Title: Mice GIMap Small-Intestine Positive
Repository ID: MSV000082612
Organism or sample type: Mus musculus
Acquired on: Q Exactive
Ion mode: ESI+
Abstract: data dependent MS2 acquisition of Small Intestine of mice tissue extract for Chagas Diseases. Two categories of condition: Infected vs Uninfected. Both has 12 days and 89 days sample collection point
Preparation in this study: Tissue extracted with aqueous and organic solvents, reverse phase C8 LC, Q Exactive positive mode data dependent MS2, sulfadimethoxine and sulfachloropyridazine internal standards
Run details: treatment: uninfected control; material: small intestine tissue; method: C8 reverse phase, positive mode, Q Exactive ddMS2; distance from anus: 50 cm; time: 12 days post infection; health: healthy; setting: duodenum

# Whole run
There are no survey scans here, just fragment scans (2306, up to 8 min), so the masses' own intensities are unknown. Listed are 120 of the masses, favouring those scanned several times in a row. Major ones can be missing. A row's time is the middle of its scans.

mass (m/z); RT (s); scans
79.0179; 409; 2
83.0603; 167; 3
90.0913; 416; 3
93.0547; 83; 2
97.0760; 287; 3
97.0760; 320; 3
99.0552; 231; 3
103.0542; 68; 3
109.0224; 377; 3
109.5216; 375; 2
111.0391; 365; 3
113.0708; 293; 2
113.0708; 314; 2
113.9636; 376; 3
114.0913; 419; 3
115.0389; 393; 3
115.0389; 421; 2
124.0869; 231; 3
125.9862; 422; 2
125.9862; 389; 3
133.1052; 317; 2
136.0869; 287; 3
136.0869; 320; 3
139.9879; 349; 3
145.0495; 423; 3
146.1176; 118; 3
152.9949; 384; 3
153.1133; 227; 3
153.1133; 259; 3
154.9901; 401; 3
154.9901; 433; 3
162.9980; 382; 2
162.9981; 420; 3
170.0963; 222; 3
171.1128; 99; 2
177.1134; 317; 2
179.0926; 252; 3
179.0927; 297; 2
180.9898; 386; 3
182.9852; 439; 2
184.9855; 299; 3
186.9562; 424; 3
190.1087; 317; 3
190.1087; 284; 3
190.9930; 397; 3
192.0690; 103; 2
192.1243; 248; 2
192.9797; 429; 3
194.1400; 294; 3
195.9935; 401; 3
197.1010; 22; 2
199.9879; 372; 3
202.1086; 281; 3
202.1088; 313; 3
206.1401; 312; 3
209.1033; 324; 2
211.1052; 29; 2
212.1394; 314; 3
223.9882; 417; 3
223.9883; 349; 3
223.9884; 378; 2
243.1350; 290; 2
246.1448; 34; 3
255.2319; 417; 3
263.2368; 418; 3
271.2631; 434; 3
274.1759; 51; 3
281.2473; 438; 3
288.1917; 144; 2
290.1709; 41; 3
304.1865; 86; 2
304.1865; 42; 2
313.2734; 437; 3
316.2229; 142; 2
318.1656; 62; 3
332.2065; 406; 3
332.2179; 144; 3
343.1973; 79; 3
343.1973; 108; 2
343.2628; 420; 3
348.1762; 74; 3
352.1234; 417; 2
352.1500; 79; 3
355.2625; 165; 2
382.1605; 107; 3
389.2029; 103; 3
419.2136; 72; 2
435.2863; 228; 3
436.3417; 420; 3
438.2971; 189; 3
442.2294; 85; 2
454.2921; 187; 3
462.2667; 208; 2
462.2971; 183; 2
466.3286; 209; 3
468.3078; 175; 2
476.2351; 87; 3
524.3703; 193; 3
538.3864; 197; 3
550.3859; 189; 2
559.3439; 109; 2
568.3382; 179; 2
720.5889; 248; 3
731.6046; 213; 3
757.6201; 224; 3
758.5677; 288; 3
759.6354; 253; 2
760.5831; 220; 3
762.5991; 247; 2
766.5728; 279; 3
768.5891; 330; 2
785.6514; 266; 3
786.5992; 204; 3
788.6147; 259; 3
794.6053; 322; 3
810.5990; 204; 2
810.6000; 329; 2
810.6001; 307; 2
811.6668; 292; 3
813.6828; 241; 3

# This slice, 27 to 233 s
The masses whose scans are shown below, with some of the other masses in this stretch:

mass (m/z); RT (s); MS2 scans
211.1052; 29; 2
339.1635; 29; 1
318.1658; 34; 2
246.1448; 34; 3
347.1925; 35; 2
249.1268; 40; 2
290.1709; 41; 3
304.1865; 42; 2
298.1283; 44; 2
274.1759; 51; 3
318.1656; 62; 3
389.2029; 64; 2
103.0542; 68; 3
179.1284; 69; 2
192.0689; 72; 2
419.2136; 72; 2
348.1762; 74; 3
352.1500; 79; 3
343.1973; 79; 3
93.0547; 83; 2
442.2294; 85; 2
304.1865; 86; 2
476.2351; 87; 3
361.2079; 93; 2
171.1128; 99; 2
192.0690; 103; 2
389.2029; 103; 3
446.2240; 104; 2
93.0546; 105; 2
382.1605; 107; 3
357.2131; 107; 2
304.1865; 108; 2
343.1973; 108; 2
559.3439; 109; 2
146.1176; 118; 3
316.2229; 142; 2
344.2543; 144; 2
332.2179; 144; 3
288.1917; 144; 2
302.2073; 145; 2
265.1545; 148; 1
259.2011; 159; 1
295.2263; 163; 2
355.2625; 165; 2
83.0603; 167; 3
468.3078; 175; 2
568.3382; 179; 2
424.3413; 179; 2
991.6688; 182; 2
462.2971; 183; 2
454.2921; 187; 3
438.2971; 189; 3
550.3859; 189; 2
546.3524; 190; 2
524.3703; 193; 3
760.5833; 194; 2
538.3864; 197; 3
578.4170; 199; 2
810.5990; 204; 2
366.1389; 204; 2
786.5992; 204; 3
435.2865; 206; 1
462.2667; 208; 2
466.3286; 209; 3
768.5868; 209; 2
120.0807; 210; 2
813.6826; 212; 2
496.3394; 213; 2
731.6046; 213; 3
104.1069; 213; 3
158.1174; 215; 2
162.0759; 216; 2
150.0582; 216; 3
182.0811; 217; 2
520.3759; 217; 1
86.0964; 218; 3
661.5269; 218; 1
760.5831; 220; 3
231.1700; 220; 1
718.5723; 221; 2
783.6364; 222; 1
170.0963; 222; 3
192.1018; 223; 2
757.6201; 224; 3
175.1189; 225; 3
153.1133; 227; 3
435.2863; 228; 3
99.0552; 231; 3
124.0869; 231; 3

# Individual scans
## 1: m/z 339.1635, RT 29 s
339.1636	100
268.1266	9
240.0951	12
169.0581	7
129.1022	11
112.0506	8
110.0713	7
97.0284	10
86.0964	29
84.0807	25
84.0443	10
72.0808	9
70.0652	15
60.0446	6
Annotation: Ion C13H24N4NaO5+, likely [M+Na]+ of C13H24N4O5; structure open. Another ion of the same compound would help confirm this. Estimated probability 0.86.
Peak formulas, by exact mass: 60.0446 = C2H6NO+ | 70.0652 = C4H8N+ | 72.0808 = C4H10N+ | 84.0443 = C4H6NO+ | 84.0807 = C5H10N+ | 86.0964 = C5H12N+ | 97.0284 = C5H5O2+ | 110.0713 = C5H8N3+ | 112.0506 = C4H6N3O+ | 129.1022 = C6H13N2O+ | 169.0581 = C5H10N2NaO3+ (C8H14N2O2 lost) | 240.0951 = C8H15N3NaO4+ (C5H9NO lost) | 268.1266 = C10H19N3NaO4+ (C3H5NO lost) | 339.1636 = precursor

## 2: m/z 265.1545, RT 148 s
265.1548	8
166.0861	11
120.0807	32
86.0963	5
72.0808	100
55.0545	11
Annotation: Ion formula C14H21N2O3+; adduct and structure open. Estimated probability 1.00. Class: Carboxylic acids and derivatives.
Peak formulas, by exact mass: 55.0545 = C4H7+ | 72.0808 = C4H10N+ (C10H11NO3 lost) | 86.0963 = C5H12N+ (C9H9NO3 lost) | 120.0807 = C8H10N+ (C6H11NO3 lost) | 166.0861 = C9H12NO2+ (C5H9NO lost) | 265.1548 = precursor

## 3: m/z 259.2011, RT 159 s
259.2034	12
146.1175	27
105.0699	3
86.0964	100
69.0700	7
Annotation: Ion C13H27N2O3+, likely [M+H]+ of C13H26N2O3; structure open. Estimated probability 0.97. Class: Carboxylic acids and derivatives.
Peak formulas, by exact mass: 69.0700 = C5H9+ (C8H18N2O3 lost) | 86.0964 = C5H12N+ (C8H15NO3 lost) | 146.1175 = C7H16NO2+ (C6H11NO lost) | 259.2034 = precursor

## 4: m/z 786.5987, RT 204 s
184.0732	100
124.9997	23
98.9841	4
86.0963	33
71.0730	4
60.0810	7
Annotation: PC 36:2, C44H84NO8P, [M+H]+; phosphatidylcholine by its class-specific fragments.
Peak formulas, by exact mass: 60.0810 = C3H10N+ | 86.0963 = C5H12N+ | 98.9841 = H4O4P+ | 124.9997 = C2H6O4P+ | 184.0732 = C5H15NO4P+

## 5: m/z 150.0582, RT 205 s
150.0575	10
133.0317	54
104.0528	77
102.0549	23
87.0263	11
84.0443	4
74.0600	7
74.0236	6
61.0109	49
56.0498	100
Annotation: [M+H]+, C5H11NO2S, CSCCC(N)C(=O)O, Methionine [level 2]. Belongs to Organic acids and derivatives / Carboxylic acids and derivatives.
Peak formulas, by exact mass: 56.0498 = C3H6N+ (C2H6O2S lost) | 61.0109 = C2H5S+ (C3H7NO2 lost) | 74.0236 = C2H4NO2+ (C3H8S lost) | 74.0600 = C3H8NO+ (C2H4OS lost) | 84.0443 = C4H6NO+ | 87.0263 = C4H7S+ (CH5NO2 lost) | 102.0549 = C4H8NO2+ (CH4S lost) | 104.0528 = C4H10NS+ (CH2O2 lost) | 133.0317 = C5H9O2S+ (NH3 lost) | 150.0575 = precursor

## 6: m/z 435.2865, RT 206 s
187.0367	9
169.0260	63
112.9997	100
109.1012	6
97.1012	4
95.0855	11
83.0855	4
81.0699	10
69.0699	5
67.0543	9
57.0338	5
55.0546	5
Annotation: Ion C22H44O6P+, likely [M+H]+ of C22H43O6P; structure open. Estimated probability 0.98.
Chance of each structure for C22H43O6P [M+H]+: CCCCCCCCC=CCCCCCCC=COCC(O)COP(=O)(O)OC (in silico) 15% | something else 85%
Peak formulas, by exact mass: 55.0546 = C4H7+ | 57.0338 = C3H5O+ | 67.0543 = C5H7+ | 69.0699 = C5H9+ | 81.0699 = C6H9+ | 83.0855 = C6H11+ | 95.0855 = C7H11+ | 97.1012 = C7H13+ | 109.1012 = C8H13+ | 112.9997 = CH6O4P+ | 169.0260 = C4H10O5P+ | 187.0367 = C4H12O6P+

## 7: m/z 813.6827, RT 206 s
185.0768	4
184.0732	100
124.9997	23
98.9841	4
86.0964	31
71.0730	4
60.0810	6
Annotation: sphingomyelin; SM 42:2;O2; C47H93N2O6P; [M+H]+. Only the total of carbons and double bonds is known.
Peak formulas, by exact mass: 60.0810 = C3H10N+ | 86.0964 = C5H12N+ | 98.9841 = H4O4P+ | 124.9997 = C2H6O4P+ | 184.0732 = C5H15NO4P+

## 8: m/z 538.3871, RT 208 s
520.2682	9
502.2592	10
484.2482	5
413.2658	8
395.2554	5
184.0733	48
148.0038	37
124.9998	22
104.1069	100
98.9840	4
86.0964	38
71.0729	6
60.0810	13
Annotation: lysophosphatidylcholine; LPC 19:0; C27H56NO7P; [M+H]+. The spectrum gives chain length, not branching or attachment site.
Peak formulas, by exact mass: 60.0810 = C3H10N+ | 86.0964 = C5H12N+ | 104.1069 = C5H14NO+ | 124.9998 = C2H6O4P+ | 184.0733 = C5H15NO4P+ | 395.2554 = C19H40O6P+ (C8H17NO lost) | 413.2658 = C19H42O7P+ (C8H15N lost)

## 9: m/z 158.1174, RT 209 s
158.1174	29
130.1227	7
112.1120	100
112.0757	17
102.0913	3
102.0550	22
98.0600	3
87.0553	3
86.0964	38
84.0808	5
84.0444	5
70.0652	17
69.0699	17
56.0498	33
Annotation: Ion C8H16NO2+, likely [M+H]+ of C8H15NO2; structure open. Estimated probability 0.88. Class: Carboxylic acids and derivatives.
Chance of each structure for C8H15NO2 [M+H]+: 2-(ethenylamino)-4-methylpentanoic acid, C=CNC(CC(C)C)C(=O)O 13% | 2-methyl-4-(2-methylpropyl)-1,3-oxazolidin-5-one, CC(C)CC1NC(C)OC1=O 4% | something else 83%
Peak formulas, by exact mass: 56.0498 = C3H6N+ (C5H10O2 lost) | 69.0699 = C5H9+ (C3H7NO2 lost) | 70.0652 = C4H8N+ (C4H8O2 lost) | 84.0444 = C4H6NO+ (C4H10O lost) | 84.0808 = C5H10N+ (C3H6O2 lost) | 86.0964 = C5H12N+ (C3H4O2 lost) | 102.0550 = C4H8NO2+ (C4H8 lost) | 112.0757 = C6H10NO+ (C2H6O lost) | 112.1120 = C7H14N+ (CH2O2 lost) | 130.1227 = C7H16NO+ (CO lost) | 158.1174 = precursor

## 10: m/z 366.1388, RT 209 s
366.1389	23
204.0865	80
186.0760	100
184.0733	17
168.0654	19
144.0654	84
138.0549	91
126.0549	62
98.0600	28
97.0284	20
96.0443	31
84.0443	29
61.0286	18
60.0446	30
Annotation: Ion formula C14H24NO10+; adduct and structure open. Estimated probability 1.00. Class: Organooxygen compounds.
Peak formulas, by exact mass: 60.0446 = C2H6NO+ | 61.0286 = C2H5O2+ | 84.0443 = C4H6NO+ | 96.0443 = C5H6NO+ | 97.0284 = C5H5O2+ | 98.0600 = C5H8NO+ | 126.0549 = C6H8NO2+ | 138.0549 = C7H8NO2+ | 144.0654 = C6H10NO3+ | 168.0654 = C8H10NO3+ (C6H14O7 lost) | 186.0760 = C8H12NO4+ (C6H12O6 lost) | 204.0865 = C8H14NO5+ (C6H10O5 lost) | 366.1389 = precursor

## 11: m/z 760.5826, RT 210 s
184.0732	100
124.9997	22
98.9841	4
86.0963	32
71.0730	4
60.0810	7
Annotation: PC 34:1, C42H82NO8P, [M+H]+; phosphatidylcholine by its class-specific fragments.
Peak formulas, by exact mass: 60.0810 = C3H10N+ | 86.0963 = C5H12N+ | 124.9997 = C2H6O4P+ | 184.0732 = C5H15NO4P+

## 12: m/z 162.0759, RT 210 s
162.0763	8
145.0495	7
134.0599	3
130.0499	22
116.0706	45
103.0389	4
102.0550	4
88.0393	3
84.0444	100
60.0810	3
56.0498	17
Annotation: C6H11NO4, seen as [M+H]+. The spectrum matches Glutamic acid gamma methyl ester, COC(=O)CCC(N)C(=O)O (MSI level 2).
Peak formulas, by exact mass: 56.0498 = C3H6N+ (C3H6O4 lost) | 84.0444 = C4H6NO+ (C2H6O3 lost) | 102.0550 = C4H8NO2+ (*CCC(N)C(=O)O) | 103.0389 = C4H7O3+ (C2H5NO lost) | 116.0706 = C5H10NO2+ (CH2O2 lost) | 130.0499 = C5H8NO3+ (CH4O lost) | 145.0495 = C6H9O4+ (NH3 lost) | 162.0763 = precursor

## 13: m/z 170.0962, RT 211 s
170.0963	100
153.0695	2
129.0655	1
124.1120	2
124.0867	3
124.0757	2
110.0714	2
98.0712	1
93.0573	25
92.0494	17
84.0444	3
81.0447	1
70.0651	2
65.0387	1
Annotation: Ion formula C12H12N+; adduct and structure open. Estimated probability 1.00. Class: Benzene and substituted derivatives.
Peak formulas, by exact mass: 65.0387 = C5H5+ (C7H7N lost) | 70.0651 = C4H8N+ (C8H4 lost) | 92.0494 = C6H6N+ (C6H6 lost) | 93.0573 = C6H7N+• | 153.0695 = C12H9+ (NH3 lost) | 170.0963 = precursor

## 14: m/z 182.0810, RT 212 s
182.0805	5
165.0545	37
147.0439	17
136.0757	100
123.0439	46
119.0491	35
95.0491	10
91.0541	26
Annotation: Ion formula C9H12NO3+; adduct and structure open. Estimated probability 1.00. Class: Carboxylic acids and derivatives.
Peak formulas, by exact mass: 91.0541 = C7H7+ (C2H5NO3 lost) | 95.0491 = C6H7O+ (C3H5NO2 lost) | 119.0491 = C8H7O+ (CH5NO2 lost) | 123.0439 = C7H7O2+ (C2H5NO lost) | 136.0757 = C8H10NO+ (CH2O2 lost) | 147.0439 = C9H7O2+ (H2O + NH3 lost) | 165.0545 = C9H9O3+ (NH3 lost) | 182.0805 = precursor

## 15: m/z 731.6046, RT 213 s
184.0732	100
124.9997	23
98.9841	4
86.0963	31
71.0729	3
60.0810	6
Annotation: [M+H]+ of SM 36:1;O2, C41H83N2O6P (rule-based lipid annotation).
Peak formulas, by exact mass: 60.0810 = C3H10N+ | 86.0963 = C5H12N+ | 124.9997 = C2H6O4P+ | 184.0732 = C5H15NO4P+

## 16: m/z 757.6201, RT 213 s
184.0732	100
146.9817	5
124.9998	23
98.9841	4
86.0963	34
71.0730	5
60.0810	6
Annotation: [M+H]+ of SM 38:2;O2, C43H85N2O6P. Estimated probability 0.98.
Peak formulas, by exact mass: 60.0810 = C3H10N+ | 86.0963 = C5H12N+ | 124.9998 = C2H6O4P+ | 184.0732 = C5H15NO4P+

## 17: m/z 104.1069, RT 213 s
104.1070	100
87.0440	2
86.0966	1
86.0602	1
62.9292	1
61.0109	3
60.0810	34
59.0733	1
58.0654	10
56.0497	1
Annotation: Ion formula C5H14NO+; adduct and structure open. Estimated probability 1.00. Class: Organonitrogen compounds. Possibly formed in the source.
Peak formulas, by exact mass: 58.0654 = C3H8N+ (C2H6O lost) | 60.0810 = C3H10N+ (C2H4O lost) | 104.1070 = precursor

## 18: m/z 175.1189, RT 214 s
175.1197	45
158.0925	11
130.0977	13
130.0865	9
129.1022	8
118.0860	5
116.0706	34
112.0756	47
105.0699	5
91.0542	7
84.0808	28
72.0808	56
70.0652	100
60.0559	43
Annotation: Ion C6H15N4O2+, likely [M+H]+ of C6H14N4O2; structure open. Estimated probability 0.89. Class: Carboxylic acids and derivatives.
Chance of each structure for C6H14N4O2 [M+H]+: Arginine, NC(N)=NCCCC(N)C(=O)O 41% | something else 59%
Peak formulas, by exact mass: 70.0652 = C4H8N+ (C2H7N3O2 lost) | 72.0808 = C4H10N+ (C2H5N3O2 lost) | 84.0808 = C5H10N+ (CH5N3O2 lost) | 116.0706 = C5H10NO2+ (CH5N3 lost) | 118.0860 = C5H12NO2+ (CH3N3 lost) | 130.0977 = C5H12N3O+ (CH3NO lost) | 158.0925 = C6H12N3O2+ (NH3 lost) | 175.1197 = precursor

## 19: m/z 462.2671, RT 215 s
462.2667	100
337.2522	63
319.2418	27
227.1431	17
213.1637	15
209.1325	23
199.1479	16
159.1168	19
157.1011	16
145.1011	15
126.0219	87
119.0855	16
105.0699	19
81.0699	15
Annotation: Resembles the [M+H-2H2O]+ spectrum of Taurocholic acid (CC(CCC(=O)NCCS(=O)(=O)O)C1CCC2C3C(O)CC4CC(O)CCC4(C)C3CC(O)C12C, m/z 480.2778); the precursor differs by -H2O. That gives C26H40NO4S+. The formula is firmer than the structure.
Peak formulas, by exact mass: 81.0699 = C6H9+ | 105.0699 = C8H9+ | 119.0855 = C9H11+ | 126.0219 = C2H8NO3S+ | 145.1011 = C11H13+ | 157.1011 = C12H13+ | 159.1168 = C12H15+ | 199.1479 = C15H19+ | 209.1325 = C16H17+ | 213.1637 = C16H21+ | 319.2418 = C24H31+ | 337.2522 = C24H33O+ (C2H7NO3S lost) | 462.2667 = precursor

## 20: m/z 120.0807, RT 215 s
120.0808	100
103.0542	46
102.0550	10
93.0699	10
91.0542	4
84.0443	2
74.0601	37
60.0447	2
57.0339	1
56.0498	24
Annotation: Ion formula C8H10N+; adduct and structure open. Estimated probability 1.00.
Peak formulas, by exact mass: 56.0498 = C3H6N+ (C5H4 lost) | 91.0542 = C7H7+ (CH3N lost) | 93.0699 = C7H9+ (HCN lost) | 103.0542 = C8H7+ (NH3 lost) | 120.0808 = precursor

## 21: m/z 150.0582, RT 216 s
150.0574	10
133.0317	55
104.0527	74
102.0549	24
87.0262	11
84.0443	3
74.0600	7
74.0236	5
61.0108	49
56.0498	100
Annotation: Level 2: Methionine | C5H11NO2S | [M+H]+ | CSCCC(N)C(=O)O No standard was run, so an isomer is possible. Class: Organic acids and derivatives > Carboxylic acids and derivatives.
Peak formulas, by exact mass: 56.0498 = C3H6N+ (C2H6O2S lost) | 61.0108 = C2H5S+ (C3H7NO2 lost) | 74.0236 = C2H4NO2+ (C3H8S lost) | 74.0600 = C3H8NO+ (C2H4OS lost) | 84.0443 = C4H6NO+ | 87.0262 = C4H7S+ (CH5NO2 lost) | 102.0549 = C4H8NO2+ (CH4S lost) | 104.0527 = C4H10NS+ (CH2O2 lost) | 133.0317 = C5H9O2S+ (NH3 lost) | 150.0574 = precursor

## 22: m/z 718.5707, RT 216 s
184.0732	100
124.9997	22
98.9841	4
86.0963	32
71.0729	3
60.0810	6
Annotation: Level 3: PC O-32:1 | C40H80NO7P | [M+H]+. Sum composition; the individual chains are not resolved.
Peak formulas, by exact mass: 60.0810 = C3H10N+ | 86.0963 = C5H12N+ | 124.9997 = C2H6O4P+ | 184.0732 = C5H15NO4P+

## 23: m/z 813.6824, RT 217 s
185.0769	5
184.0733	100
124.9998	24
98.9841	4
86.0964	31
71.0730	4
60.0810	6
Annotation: SM 42:2;O2, C47H93N2O6P, [M+H]+; sphingomyelin by its class-specific fragments. Only the total of carbons and double bonds is known.
Peak formulas, by exact mass: 60.0810 = C3H10N+ | 86.0964 = C5H12N+ | 98.9841 = H4O4P+ | 124.9998 = C2H6O4P+ | 184.0733 = C5H15NO4P+

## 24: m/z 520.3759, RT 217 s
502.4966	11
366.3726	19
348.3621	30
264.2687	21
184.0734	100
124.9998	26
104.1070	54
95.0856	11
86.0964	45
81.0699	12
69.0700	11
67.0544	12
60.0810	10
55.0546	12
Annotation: Ion formula C27H55NO6P+; adduct and structure open. Estimated probability 0.96. Class: Glycerophospholipids.
Peak formulas, by exact mass: 55.0546 = C4H7+ | 60.0810 = C3H10N+ | 67.0544 = C5H7+ | 69.0700 = C5H9+ | 81.0699 = C6H9+ | 86.0964 = C5H12N+ | 95.0856 = C7H11+ | 104.1070 = C5H14NO+ | 124.9998 = C2H6O4P+ | 184.0734 = C5H15NO4P+ | 264.2687 = C18H34N+ | 348.3621 = C24H46N+ (C3H9O6P lost) | 366.3726 = C24H48NO+ (C3H7O5P lost)

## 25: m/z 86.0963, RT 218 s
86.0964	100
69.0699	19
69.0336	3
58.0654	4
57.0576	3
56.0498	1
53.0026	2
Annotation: Ion formula C5H12N+; adduct and structure open. Estimated probability 1.00.
Peak formulas, by exact mass: 56.0498 = C3H6N+ (C2H6 lost) | 58.0654 = C3H8N+ (C2H4 lost) | 69.0699 = C5H9+ (NH3 lost) | 86.0964 = precursor

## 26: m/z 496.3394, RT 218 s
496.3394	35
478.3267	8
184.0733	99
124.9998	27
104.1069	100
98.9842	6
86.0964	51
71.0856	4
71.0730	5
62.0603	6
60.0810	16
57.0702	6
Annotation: [M+H]+ of LPC 16:0, C24H50NO7P (rule-based lipid annotation).
Peak formulas, by exact mass: 57.0702 = C4H9+ | 60.0810 = C3H10N+ | 62.0603 = C2H8NO+ | 86.0964 = C5H12N+ | 98.9842 = H4O4P+ | 104.1069 = C5H14NO+ | 124.9998 = C2H6O4P+ | 184.0733 = C5H15NO4P+ | 496.3394 = precursor

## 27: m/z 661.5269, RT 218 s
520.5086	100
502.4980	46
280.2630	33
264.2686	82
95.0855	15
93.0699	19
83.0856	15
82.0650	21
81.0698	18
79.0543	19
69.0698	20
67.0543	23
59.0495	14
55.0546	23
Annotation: Ion formula C36H74N2O6P+; adduct and structure open. Estimated probability 1.00. Class: Organic phosphoric acids and derivatives.
Peak formulas, by exact mass: 55.0546 = C4H7+ | 59.0495 = C3H7O+ | 67.0543 = C5H7+ | 69.0698 = C5H9+ | 79.0543 = C6H7+ | 81.0698 = C6H9+ | 82.0650 = C5H8N+ | 83.0856 = C6H11+ | 93.0699 = C7H9+ | 95.0855 = C7H11+ | 264.2686 = C18H34N+ | 280.2630 = C18H34NO+ | 502.4980 = C34H64NO+ | 520.5086 = C34H66NO2+ (C2H8NO4P lost)

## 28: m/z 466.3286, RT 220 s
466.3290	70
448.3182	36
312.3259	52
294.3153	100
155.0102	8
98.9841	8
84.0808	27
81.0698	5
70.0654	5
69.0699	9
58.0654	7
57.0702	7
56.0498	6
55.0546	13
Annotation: Ion C23H49NO6P+, likely [M+H]+ of C23H48NO6P; structure open. Estimated probability 0.97. Class: Glycerophospholipids.
Peak formulas, by exact mass: 55.0546 = C4H7+ | 56.0498 = C3H6N+ | 57.0702 = C4H9+ | 58.0654 = C3H8N+ | 69.0699 = C5H9+ | 70.0654 = C4H8N+ | 81.0698 = C6H9+ | 84.0808 = C5H10N+ | 98.9841 = H4O4P+ | 155.0102 = C3H8O5P+ | 294.3153 = C20H40N+ (C3H9O6P lost) | 312.3259 = C20H42NO+ (C3H7O5P lost) | 448.3182 = C23H47NO5P+ (H2O lost) | 466.3290 = precursor

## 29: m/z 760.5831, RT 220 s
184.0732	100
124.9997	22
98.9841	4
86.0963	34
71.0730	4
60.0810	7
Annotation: PC 34:1, C42H82NO8P, [M+H]+; phosphatidylcholine by its class-specific fragments. Sum composition; the individual chains are not resolved.
Peak formulas, by exact mass: 60.0810 = C3H10N+ | 86.0963 = C5H12N+ | 124.9997 = C2H6O4P+ | 184.0732 = C5H15NO4P+

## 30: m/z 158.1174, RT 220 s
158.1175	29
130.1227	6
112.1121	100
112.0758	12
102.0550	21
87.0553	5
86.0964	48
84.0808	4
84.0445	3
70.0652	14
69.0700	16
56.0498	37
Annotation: Ion C8H16NO2+, likely [M+H]+ of C8H15NO2; structure open. Estimated probability 0.88. Class: Carboxylic acids and derivatives.
Chance of each structure for C8H15NO2 [M+H]+: 2-(ethenylamino)-4-methylpentanoic acid, C=CNC(CC(C)C)C(=O)O 13% | 2-methyl-4-(2-methylpropyl)-1,3-oxazolidin-5-one, CC(C)CC1NC(C)OC1=O 4% | something else 83%
Peak formulas, by exact mass: 56.0498 = C3H6N+ (C5H10O2 lost) | 69.0700 = C5H9+ (C3H7NO2 lost) | 70.0652 = C4H8N+ (C4H8O2 lost) | 86.0964 = C5H12N+ (C3H4O2 lost) | 102.0550 = C4H8NO2+ (C4H8 lost) | 112.0758 = C6H10NO+ (C2H6O lost) | 112.1121 = C7H14N+ (CH2O2 lost) | 130.1227 = C7H16NO+ (CO lost) | 158.1175 = precursor

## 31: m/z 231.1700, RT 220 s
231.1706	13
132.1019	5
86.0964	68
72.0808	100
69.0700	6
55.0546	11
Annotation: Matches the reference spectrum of ValylIsoleucine. Formula C11H22N2O3, ion [M+H]+, structure CCC(C)C(NC(=O)C(N)C(C)C)C(=O)O. Isomers are not excluded. (Organic acids and derivatives > Carboxylic acids and derivatives).
Peak formulas, by exact mass: 55.0546 = C4H7+ (C7H16N2O3 lost) | 72.0808 = C4H10N+ (C7H13NO3 lost) | 86.0964 = C5H12N+ (C6H11NO3 lost) | 132.1019 = C6H14NO2+ (C5H9NO lost) | 231.1706 = precursor

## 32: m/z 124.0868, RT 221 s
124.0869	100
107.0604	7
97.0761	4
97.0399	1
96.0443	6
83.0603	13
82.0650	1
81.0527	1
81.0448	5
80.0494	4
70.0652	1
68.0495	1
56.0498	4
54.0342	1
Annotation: Ion formula C6H10N3+; adduct and structure open. Estimated probability 1.00.
Peak formulas, by exact mass: 54.0342 = C3H4N+ (C3H6N2 lost) | 56.0498 = C3H6N+ (C3H4N2 lost) | 68.0495 = C4H6N+ (C2H4N2 lost) | 70.0652 = C4H8N+ (C2H2N2 lost) | 80.0494 = C5H6N+ (CH4N2 lost) | 81.0448 = C4H5N2+ (C2H5N lost) | 82.0650 = C5H8N+ (CH2N2 lost) | 83.0603 = C4H7N2+ (C2H3N lost) | 97.0761 = C5H9N2+ (HCN lost) | 107.0604 = C6H7N2+ (NH3 lost) | 124.0869 = precursor

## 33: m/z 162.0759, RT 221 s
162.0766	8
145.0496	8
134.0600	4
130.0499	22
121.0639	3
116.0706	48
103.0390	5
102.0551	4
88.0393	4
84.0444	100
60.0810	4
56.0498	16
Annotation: Level 2: Glutamic acid gamma methyl ester | C6H11NO4 | [M+H]+ | COC(=O)CCC(N)C(=O)O A positional isomer or stereoisomer could give the same spectrum.
Peak formulas, by exact mass: 56.0498 = C3H6N+ (C3H6O4 lost) | 84.0444 = C4H6NO+ (C2H6O3 lost) | 102.0551 = C4H8NO2+ (*CCC(N)C(=O)O) | 103.0390 = C4H7O3+ (C2H5NO lost) | 116.0706 = C5H10NO2+ (CH2O2 lost) | 130.0499 = C5H8NO3+ (CH4O lost) | 145.0496 = C6H9O4+ (NH3 lost) | 162.0766 = precursor

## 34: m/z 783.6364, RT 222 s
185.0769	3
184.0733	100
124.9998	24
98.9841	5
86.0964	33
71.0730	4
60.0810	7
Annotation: Level 3: SM 40:3;O2 | C45H87N2O6P | [M+H]+.
Peak formulas, by exact mass: 60.0810 = C3H10N+ | 86.0964 = C5H12N+ | 98.9841 = H4O4P+ | 124.9998 = C2H6O4P+ | 184.0733 = C5H15NO4P+

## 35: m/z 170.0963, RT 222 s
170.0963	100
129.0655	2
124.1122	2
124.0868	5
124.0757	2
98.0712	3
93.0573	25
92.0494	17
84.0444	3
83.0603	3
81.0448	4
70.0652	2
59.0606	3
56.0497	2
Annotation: Ion formula C12H12N+; adduct and structure open. Estimated probability 1.00. Class: Benzene and substituted derivatives.
Peak formulas, by exact mass: 56.0497 = C3H6N+ (C9H6 lost) | 70.0652 = C4H8N+ (C8H4 lost) | 92.0494 = C6H6N+ (C6H6 lost) | 93.0573 = C6H7N+• | 170.0963 = precursor

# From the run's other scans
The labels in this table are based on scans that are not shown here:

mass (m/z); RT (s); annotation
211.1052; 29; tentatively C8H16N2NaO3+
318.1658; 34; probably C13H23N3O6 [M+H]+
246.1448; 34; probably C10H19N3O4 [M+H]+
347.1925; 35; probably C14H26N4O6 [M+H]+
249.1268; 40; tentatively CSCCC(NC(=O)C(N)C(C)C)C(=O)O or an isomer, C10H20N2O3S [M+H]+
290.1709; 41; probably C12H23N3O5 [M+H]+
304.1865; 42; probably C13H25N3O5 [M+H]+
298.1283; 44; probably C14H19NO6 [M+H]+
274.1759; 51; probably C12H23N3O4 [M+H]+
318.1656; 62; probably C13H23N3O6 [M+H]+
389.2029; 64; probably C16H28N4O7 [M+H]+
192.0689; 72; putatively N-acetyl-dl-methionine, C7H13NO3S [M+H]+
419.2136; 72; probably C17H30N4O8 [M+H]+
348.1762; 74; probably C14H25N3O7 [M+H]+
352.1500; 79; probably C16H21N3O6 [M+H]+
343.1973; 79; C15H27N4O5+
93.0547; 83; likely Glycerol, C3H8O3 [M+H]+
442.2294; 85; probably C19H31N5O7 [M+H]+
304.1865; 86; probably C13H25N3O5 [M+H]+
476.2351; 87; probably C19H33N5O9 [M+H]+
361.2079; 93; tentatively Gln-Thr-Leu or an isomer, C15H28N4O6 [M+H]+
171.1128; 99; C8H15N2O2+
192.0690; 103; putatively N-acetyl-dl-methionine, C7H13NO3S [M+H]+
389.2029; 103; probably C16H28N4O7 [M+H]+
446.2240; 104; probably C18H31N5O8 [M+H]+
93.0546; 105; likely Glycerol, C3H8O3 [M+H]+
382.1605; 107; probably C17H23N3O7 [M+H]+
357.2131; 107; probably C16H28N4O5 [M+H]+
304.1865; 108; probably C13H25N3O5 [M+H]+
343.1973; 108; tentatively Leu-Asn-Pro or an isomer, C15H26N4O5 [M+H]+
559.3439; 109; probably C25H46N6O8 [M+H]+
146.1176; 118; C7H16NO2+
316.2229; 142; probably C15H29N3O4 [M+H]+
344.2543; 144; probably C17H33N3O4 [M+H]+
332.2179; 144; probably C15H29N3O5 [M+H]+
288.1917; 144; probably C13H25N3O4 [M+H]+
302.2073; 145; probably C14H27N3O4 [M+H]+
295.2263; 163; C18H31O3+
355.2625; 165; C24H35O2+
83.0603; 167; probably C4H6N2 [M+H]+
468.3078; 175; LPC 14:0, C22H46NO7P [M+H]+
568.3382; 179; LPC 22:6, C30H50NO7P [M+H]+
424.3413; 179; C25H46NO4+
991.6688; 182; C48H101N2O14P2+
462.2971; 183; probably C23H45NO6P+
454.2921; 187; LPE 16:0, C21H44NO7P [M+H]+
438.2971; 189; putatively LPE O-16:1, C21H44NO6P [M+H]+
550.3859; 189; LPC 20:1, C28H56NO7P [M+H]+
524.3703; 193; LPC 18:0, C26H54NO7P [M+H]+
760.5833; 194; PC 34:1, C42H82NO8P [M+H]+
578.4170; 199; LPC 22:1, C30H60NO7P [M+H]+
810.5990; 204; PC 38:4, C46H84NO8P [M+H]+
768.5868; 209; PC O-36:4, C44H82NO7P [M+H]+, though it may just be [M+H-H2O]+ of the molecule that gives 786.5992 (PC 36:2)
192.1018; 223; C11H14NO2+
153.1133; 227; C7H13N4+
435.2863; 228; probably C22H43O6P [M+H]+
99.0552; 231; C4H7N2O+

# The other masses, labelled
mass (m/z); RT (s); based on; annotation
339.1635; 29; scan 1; probably C13H24N4O5 [M+Na]+
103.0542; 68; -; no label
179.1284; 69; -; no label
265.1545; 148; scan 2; C14H21N2O3+
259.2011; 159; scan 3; probably C13H26N2O3 [M+H]+
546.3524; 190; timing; probably [M+Na]+ of the molecule that gives 524.3703 (LPC 18:0)
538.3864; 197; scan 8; LPC 19:0, C27H56NO7P [M+H]+
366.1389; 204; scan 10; C14H24NO10+
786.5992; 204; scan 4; PC 36:2, C44H84NO8P [M+H]+
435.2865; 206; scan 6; probably C22H43O6P [M+H]+
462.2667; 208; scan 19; C26H40NO4S+
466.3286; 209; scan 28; probably C23H48NO6P [M+H]+
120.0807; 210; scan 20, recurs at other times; C8H10N+ (perhaps background, or a peak's tail)
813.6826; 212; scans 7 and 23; SM 42:2;O2, C47H93N2O6P [M+H]+
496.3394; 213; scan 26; LPC 16:0, C24H50NO7P [M+H]+
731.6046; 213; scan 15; SM 36:1;O2, C41H83N2O6P [M+H]+
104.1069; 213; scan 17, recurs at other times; C5H14NO+ (perhaps background, or a peak's tail)
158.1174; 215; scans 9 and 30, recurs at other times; probably C8H15NO2 [M+H]+ (perhaps background, or a peak's tail)
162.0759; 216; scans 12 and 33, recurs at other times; putatively Glutamic acid gamma methyl ester, C6H11NO4 [M+H]+ (perhaps background, or a peak's tail)
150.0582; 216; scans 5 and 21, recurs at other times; putatively Methionine, C5H11NO2S [M+H]+ (perhaps background, or a peak's tail)
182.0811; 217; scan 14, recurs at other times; C9H12NO3+ (perhaps background, or a peak's tail)
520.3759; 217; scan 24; C27H55NO6P+
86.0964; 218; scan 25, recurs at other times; C5H12N+ (perhaps background, or a peak's tail)
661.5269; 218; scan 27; C36H74N2O6P+
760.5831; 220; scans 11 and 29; PC 34:1, C42H82NO8P [M+H]+
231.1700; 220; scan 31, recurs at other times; putatively ValylIsoleucine or an isomer, C11H22N2O3 [M+H]+ (perhaps background, or a peak's tail)
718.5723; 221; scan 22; PC O-32:1, C40H80NO7P [M+H]+
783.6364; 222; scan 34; SM 40:3;O2, C45H87N2O6P [M+H]+
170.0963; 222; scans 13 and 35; C12H12N+
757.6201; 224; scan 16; SM 38:2;O2, C43H85N2O6P [M+H]+
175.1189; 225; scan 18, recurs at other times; probably C6H14N4O2 [M+H]+ (perhaps background, or a peak's tail)
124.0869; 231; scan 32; C6H10N3+

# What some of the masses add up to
- At 193 s, 2 masses probably come from one molecule, LPC 18:0 (C26H54NO7P): 524.3703 [M+H]+ and 546.3524 [M+Na]+.